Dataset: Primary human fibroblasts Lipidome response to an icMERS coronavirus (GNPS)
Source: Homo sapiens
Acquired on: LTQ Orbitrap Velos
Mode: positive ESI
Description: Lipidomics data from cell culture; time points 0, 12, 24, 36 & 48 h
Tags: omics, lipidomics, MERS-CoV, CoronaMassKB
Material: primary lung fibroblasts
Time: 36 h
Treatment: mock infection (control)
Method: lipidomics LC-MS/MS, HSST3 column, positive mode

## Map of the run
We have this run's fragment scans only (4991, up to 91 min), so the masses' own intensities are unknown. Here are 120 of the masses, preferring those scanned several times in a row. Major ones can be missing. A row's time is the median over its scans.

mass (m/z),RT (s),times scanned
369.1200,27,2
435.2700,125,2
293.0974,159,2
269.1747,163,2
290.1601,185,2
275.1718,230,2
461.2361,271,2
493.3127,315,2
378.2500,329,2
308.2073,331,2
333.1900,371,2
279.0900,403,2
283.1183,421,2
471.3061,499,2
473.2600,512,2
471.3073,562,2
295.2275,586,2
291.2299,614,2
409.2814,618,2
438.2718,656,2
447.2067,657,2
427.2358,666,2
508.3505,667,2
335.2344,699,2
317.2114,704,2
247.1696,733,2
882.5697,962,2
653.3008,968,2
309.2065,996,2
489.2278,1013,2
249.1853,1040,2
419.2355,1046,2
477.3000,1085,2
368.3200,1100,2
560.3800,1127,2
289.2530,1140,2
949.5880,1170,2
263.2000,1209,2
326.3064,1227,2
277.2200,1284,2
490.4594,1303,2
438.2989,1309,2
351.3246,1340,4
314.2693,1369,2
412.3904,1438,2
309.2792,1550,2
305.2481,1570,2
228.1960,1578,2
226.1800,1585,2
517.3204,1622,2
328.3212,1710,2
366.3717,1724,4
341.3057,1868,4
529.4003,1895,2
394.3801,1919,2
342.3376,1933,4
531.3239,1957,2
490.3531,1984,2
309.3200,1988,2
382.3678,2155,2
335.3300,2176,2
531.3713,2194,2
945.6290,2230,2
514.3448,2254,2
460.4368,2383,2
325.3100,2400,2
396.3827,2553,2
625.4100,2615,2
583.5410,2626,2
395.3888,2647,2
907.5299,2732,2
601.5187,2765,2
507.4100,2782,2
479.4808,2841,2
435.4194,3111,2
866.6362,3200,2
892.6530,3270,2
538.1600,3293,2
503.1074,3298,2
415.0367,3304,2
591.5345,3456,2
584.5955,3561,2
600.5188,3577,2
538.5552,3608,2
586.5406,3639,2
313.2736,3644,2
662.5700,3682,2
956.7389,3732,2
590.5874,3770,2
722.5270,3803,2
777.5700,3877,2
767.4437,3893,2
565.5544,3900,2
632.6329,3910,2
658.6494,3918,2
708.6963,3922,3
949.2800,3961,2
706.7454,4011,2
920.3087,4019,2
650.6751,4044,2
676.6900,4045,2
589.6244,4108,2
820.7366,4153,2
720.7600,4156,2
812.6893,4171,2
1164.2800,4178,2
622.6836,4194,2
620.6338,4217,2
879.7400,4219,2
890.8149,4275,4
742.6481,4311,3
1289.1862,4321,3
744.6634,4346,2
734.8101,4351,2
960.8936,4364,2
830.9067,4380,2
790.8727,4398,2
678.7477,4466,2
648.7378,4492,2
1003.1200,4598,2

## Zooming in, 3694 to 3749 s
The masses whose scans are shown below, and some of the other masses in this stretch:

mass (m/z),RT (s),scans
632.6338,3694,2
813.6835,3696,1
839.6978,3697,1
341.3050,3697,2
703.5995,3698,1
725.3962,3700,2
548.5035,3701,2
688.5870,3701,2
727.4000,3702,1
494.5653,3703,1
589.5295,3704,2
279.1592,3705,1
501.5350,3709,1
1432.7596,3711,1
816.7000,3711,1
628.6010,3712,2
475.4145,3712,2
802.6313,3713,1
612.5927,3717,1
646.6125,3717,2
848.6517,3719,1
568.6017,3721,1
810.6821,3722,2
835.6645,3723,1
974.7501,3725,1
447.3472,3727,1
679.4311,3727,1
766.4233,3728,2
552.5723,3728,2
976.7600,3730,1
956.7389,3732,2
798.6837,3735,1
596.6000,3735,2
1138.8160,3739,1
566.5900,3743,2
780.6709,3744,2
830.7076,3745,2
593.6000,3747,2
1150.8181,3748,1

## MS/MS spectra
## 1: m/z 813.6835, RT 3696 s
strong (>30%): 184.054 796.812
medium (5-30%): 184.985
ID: Tentative composition C47H94N2O6P+. A better scan would help confirm this.

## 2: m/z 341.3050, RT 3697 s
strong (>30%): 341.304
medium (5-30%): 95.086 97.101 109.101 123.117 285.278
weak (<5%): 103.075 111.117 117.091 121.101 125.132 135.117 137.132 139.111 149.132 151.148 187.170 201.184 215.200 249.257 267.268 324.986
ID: Likely formula C21H40O3 ([M+H]+, ion C21H41O3+). Estimated probability 0.72.
Peak formulas, by exact mass:
- 95.086 C7H11+
- 97.101 C7H13+
- 103.075 C5H11O2+
- 109.101 C8H13+
- 111.117 C8H15+
- 117.091 C6H13O2+
- 121.101 C9H13+
- 123.117 C9H15+
- 125.132 C9H17+
- 135.117 C10H15+
- 137.132 C10H17+
- 139.111 C9H15O+
- 149.132 C11H17+
- 151.148 C11H19+
- 187.170 C11H23O2+
- 201.184 C12H25O2+
- 215.200 C13H27O2+
- 249.257 C18H33+
- 267.268 C18H35O+
- 285.278 C18H37O2+
- 341.304 C21H41O3+ precursor

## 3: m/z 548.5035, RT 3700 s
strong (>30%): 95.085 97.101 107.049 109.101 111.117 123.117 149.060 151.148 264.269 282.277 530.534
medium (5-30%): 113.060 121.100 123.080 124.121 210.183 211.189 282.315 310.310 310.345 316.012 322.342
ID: Level 3: Cer 18:1;O2/17:2 | C35H65NO3 | [M+H]+.
Peak formulas, by exact mass:
- 95.085 C7H11+
- 97.101 C7H13+
- 107.049 C7H7O+
- 109.101 C8H13+
- 111.117 C8H15+
- 113.060 C6H9O2+
- 121.100 C9H13+
- 123.080 C8H11O+
- 123.117 C9H15+
- 149.060 C9H9O2+
- 151.148 C11H19+
- 264.269 C18H34N+
- 282.315 C19H40N+
- 310.310 C20H40NO+
- 310.345 C21H44N+

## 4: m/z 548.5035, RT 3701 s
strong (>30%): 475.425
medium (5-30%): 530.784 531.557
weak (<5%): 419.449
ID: Tentative composition C35H66NO3+. A better scan would help confirm this. Much of the strong signal is not assigned to this ion.

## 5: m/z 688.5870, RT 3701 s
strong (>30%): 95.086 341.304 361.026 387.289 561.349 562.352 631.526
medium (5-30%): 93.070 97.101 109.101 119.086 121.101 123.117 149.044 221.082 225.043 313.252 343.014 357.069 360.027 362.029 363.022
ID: Likely formula C43H74O5 ([M+NH4]+, ion C43H78NO5+). Estimated probability 0.99. Likely class: Glycerolipids.
Peak formulas, by exact mass:
- 93.070 C7H9+
- 95.086 C7H11+
- 97.101 C7H13+
- 109.101 C8H13+
- 119.086 C9H11+
- 121.101 C9H13+
- 123.117 C9H15+
- 149.044 C5H9O5+
- 221.082 C12H13O4+
- 313.252 C22H33O+
- 341.304 C21H41O3+
- 387.289 C25H39O3+
- 631.526 C40H71O5+

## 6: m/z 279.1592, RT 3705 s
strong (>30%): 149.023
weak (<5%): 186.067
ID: Tentatively Dibutyl phthalate, CCCCOC(=O)c1ccccc1C(=O)OCCCC or a related isomer (C16H22O4, [M+H]+). Estimated probability 0.51. Likely class: Benzene and substituted derivatives.
Peak formulas, by exact mass:
- 149.023 C8H5O3+

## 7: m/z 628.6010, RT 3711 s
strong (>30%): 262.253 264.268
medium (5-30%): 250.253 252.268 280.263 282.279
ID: Lipid: Cer 42:3;O2 (C42H79NO3, [M+H-H2O]+).
Peak formulas, by exact mass:
- 250.253 C17H32N+
- 252.268 C17H34N+
- 262.253 C18H32N+
- 264.268 C18H34N+
- 280.263 C18H34NO+
- 282.279 C18H36NO+

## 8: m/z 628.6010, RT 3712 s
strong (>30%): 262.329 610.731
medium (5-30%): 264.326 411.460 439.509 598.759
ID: The ion is C42H78NO2+. A better scan would help confirm this. Much of the strong signal is not assigned to this ion.

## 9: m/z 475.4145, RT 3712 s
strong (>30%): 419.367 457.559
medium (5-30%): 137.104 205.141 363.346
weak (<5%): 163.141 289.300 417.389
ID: Tentative composition C31H55O3+. A better scan would help confirm this.

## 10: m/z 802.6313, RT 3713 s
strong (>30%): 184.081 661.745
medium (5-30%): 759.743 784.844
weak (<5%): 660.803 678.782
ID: Tentative composition C45H89NO8P+.

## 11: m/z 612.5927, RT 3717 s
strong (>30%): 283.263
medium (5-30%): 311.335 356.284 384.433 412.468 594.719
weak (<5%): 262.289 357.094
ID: Likely formula C38H74O4 ([M+NH4]+, ion C38H78NO4+). Estimated probability 0.80.
Peak formulas, by exact mass:
- 283.263 C18H35O2+

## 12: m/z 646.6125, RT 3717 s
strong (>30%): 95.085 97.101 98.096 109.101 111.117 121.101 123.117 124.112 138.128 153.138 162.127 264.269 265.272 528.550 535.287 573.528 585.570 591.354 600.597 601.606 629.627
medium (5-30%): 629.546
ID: Tentative composition C42H80NO3+. A better scan would help confirm this. Estimated probability 0.77.
Peak formulas, by exact mass:
- 95.085 C7H11+
- 97.101 C7H13+
- 109.101 C8H13+
- 111.117 C8H15+
- 121.101 C9H13+
- 123.117 C9H15+
- 162.127 C11H16N+
- 264.269 C18H34N+
- 528.550 C37H70N+
- 573.528 C38H69O3+

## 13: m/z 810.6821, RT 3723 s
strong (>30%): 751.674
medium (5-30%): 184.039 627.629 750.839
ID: The ion is C48H92NO8+. A better scan would help confirm this.

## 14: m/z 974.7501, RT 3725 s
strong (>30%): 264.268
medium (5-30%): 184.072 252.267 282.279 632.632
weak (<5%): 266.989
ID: Likely formula C54H103NO13 ([M+H]+, ion C54H104NO13+). Estimated probability 0.97. Likely class: Sphingolipids.
Peak formulas, by exact mass:
- 252.267 C17H34N+
- 264.268 C18H34N+
- 282.279 C18H36NO+
- 632.632 C42H82NO2+

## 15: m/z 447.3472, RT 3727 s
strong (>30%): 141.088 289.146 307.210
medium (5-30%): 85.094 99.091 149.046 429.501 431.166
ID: Tentative composition C28H47O4+. Much of the strong signal is not assigned to this ion.

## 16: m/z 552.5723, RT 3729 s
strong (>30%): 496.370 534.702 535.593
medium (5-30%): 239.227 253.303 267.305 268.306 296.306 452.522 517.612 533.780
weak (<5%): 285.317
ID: Tentative composition C36H74NO2+. A better scan would help confirm this.

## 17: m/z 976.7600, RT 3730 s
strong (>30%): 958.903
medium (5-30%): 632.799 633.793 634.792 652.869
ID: Tentative composition C54H104NO13+. What was isolated is the M+2 isotope of that ion.

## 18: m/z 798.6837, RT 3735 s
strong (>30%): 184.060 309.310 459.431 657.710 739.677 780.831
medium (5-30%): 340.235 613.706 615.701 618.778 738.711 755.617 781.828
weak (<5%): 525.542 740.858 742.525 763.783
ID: Probably HexCer 41:1;O2, C47H91NO8, as [M+H]+. A better scan would help confirm this. Estimated probability 0.72.
Peak formulas, by exact mass:
- 184.060 C8H10NO4+
- 739.677 C46H91O6+

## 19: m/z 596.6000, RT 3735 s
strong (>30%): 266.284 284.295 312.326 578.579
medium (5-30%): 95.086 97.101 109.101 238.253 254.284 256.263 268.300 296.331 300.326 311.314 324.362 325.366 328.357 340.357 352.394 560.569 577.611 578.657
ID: Tentatively the lipid Cer 38:0;O2 (C38H77NO3, [M+H]+). Estimated probability 0.55.
Peak formulas, by exact mass:
- 95.086 C7H11+
- 97.101 C7H13+
- 109.101 C8H13+
- 238.253 C16H32N+
- 254.284 C17H36N+
- 256.263 C16H34NO+
- 266.284 C18H36N+
- 268.300 C18H38N+
- 284.295 C18H38NO+
- 296.331 C20H42N+
- 300.326 C19H42NO+
- 312.326 C20H42NO+
- 324.362 C22H46N+
- 328.357 C21H46NO+
- 340.357 C22H46NO+
- 352.394 C24H50N+

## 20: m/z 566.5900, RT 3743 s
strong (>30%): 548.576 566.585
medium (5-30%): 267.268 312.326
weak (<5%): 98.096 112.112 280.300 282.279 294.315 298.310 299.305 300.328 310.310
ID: Likely formula C37H75NO2 ([M+H]+, ion C37H76NO2+). Estimated probability 0.91.
Peak formulas, by exact mass:
- 98.096 C6H12N+
- 112.112 C7H14N+
- 267.268 C18H35O+
- 280.300 C19H38N+
- 282.279 C18H36NO+
- 294.315 C20H40N+
- 298.310 C19H40NO+
- 310.310 C20H40NO+
- 312.326 C20H42NO+
- 548.576 C37H74NO+
- 566.585 C37H76NO2+ precursor

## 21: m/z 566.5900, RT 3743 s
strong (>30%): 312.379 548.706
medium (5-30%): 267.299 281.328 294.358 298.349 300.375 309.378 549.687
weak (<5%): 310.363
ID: The ion is C37H76NO2+. A better scan would help confirm this. Much of the strong signal is not assigned to this ion.

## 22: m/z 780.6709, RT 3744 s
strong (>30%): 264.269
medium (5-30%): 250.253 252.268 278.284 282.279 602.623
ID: Likely formula C47H91NO8 ([M+H-H2O]+, ion C47H90NO7+). Estimated probability 0.99. Likely class: Sphingolipids.
Peak formulas, by exact mass:
- 250.253 C17H32N+
- 252.268 C17H34N+
- 264.269 C18H34N+
- 278.284 C19H36N+
- 282.279 C18H36NO+
- 602.623 C41H80NO+

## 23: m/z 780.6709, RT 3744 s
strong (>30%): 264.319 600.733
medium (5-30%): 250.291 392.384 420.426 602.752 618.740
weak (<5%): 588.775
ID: The ion is C47H90NO7+. A better scan would help confirm this. Much of the strong signal is not assigned to this ion.

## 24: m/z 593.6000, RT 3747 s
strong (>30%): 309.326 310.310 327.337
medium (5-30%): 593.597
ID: Likely formula C38H76N2O2 ([M+H]+, ion C38H77N2O2+). Estimated probability 0.98. Likely class: Fatty Acyls.
Peak formulas, by exact mass:
- 309.326 C20H41N2+
- 310.310 C20H40NO+
- 327.337 C20H43N2O+
- 593.597 C38H77N2O2+ precursor
Candidates for C38H76N2O2 [M+H]+, with the chance of each:
- CCCCCCCCCCCCCCCCCC(=O)NCCNC(=O)CCCCCCCCCCCCCCCCC 55%
- not listed 45%

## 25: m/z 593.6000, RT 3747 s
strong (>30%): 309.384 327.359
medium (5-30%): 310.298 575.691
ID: The ion is C38H77N2O2+. A better scan would help confirm this. Much of the strong signal is not assigned to this ion.

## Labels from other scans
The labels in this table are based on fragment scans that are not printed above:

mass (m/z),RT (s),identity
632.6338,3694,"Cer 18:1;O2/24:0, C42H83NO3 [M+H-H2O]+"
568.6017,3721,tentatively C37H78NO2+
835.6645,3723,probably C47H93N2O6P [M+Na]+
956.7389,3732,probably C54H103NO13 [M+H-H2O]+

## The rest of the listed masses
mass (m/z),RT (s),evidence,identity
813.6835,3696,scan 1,tentatively C47H94N2O6P+
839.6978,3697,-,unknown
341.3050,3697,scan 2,probably C21H40O3 [M+H]+
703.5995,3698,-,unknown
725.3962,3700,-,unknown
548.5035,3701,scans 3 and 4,"Cer 18:1;O2/17:2, C35H65NO3 [M+H]+"
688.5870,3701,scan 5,probably C43H74O5 [M+NH4]+
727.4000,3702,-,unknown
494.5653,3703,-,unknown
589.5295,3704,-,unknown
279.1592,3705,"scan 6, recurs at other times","tentatively Dibutyl phthalate or an isomer, C16H22O4 [M+H]+, usually a lab contaminant (perhaps background, or a peak's tail)"
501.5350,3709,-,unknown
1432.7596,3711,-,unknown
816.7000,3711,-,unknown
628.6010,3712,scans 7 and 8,"Cer 42:3;O2, C42H79NO3 [M+H-H2O]+"
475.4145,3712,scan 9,tentatively C31H55O3+
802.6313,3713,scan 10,tentatively C45H89NO8P+
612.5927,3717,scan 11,probably C38H74O4 [M+NH4]+
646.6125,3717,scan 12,tentatively C42H80NO3+
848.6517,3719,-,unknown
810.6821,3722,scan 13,probably C48H92NO8+
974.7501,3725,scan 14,probably C54H103NO13 [M+H]+
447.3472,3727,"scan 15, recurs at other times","tentatively C28H47O4+ (the spectrum may be mixed) (perhaps background, or a peak's tail)"
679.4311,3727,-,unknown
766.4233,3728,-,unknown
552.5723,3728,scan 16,tentatively C36H74NO2+
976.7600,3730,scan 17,perhaps an isotope peak of C54H104NO13+
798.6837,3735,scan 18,"likely HexCer 41:1;O2, C47H91NO8 [M+H]+"
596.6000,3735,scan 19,"tentatively Cer 38:0;O2, C38H77NO3 [M+H]+"
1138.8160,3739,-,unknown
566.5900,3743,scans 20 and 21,probably C37H75NO2 [M+H]+
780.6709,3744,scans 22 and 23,probably C47H91NO8 [M+H-H2O]+
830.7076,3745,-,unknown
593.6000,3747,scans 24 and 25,probably C38H76N2O2 [M+H]+
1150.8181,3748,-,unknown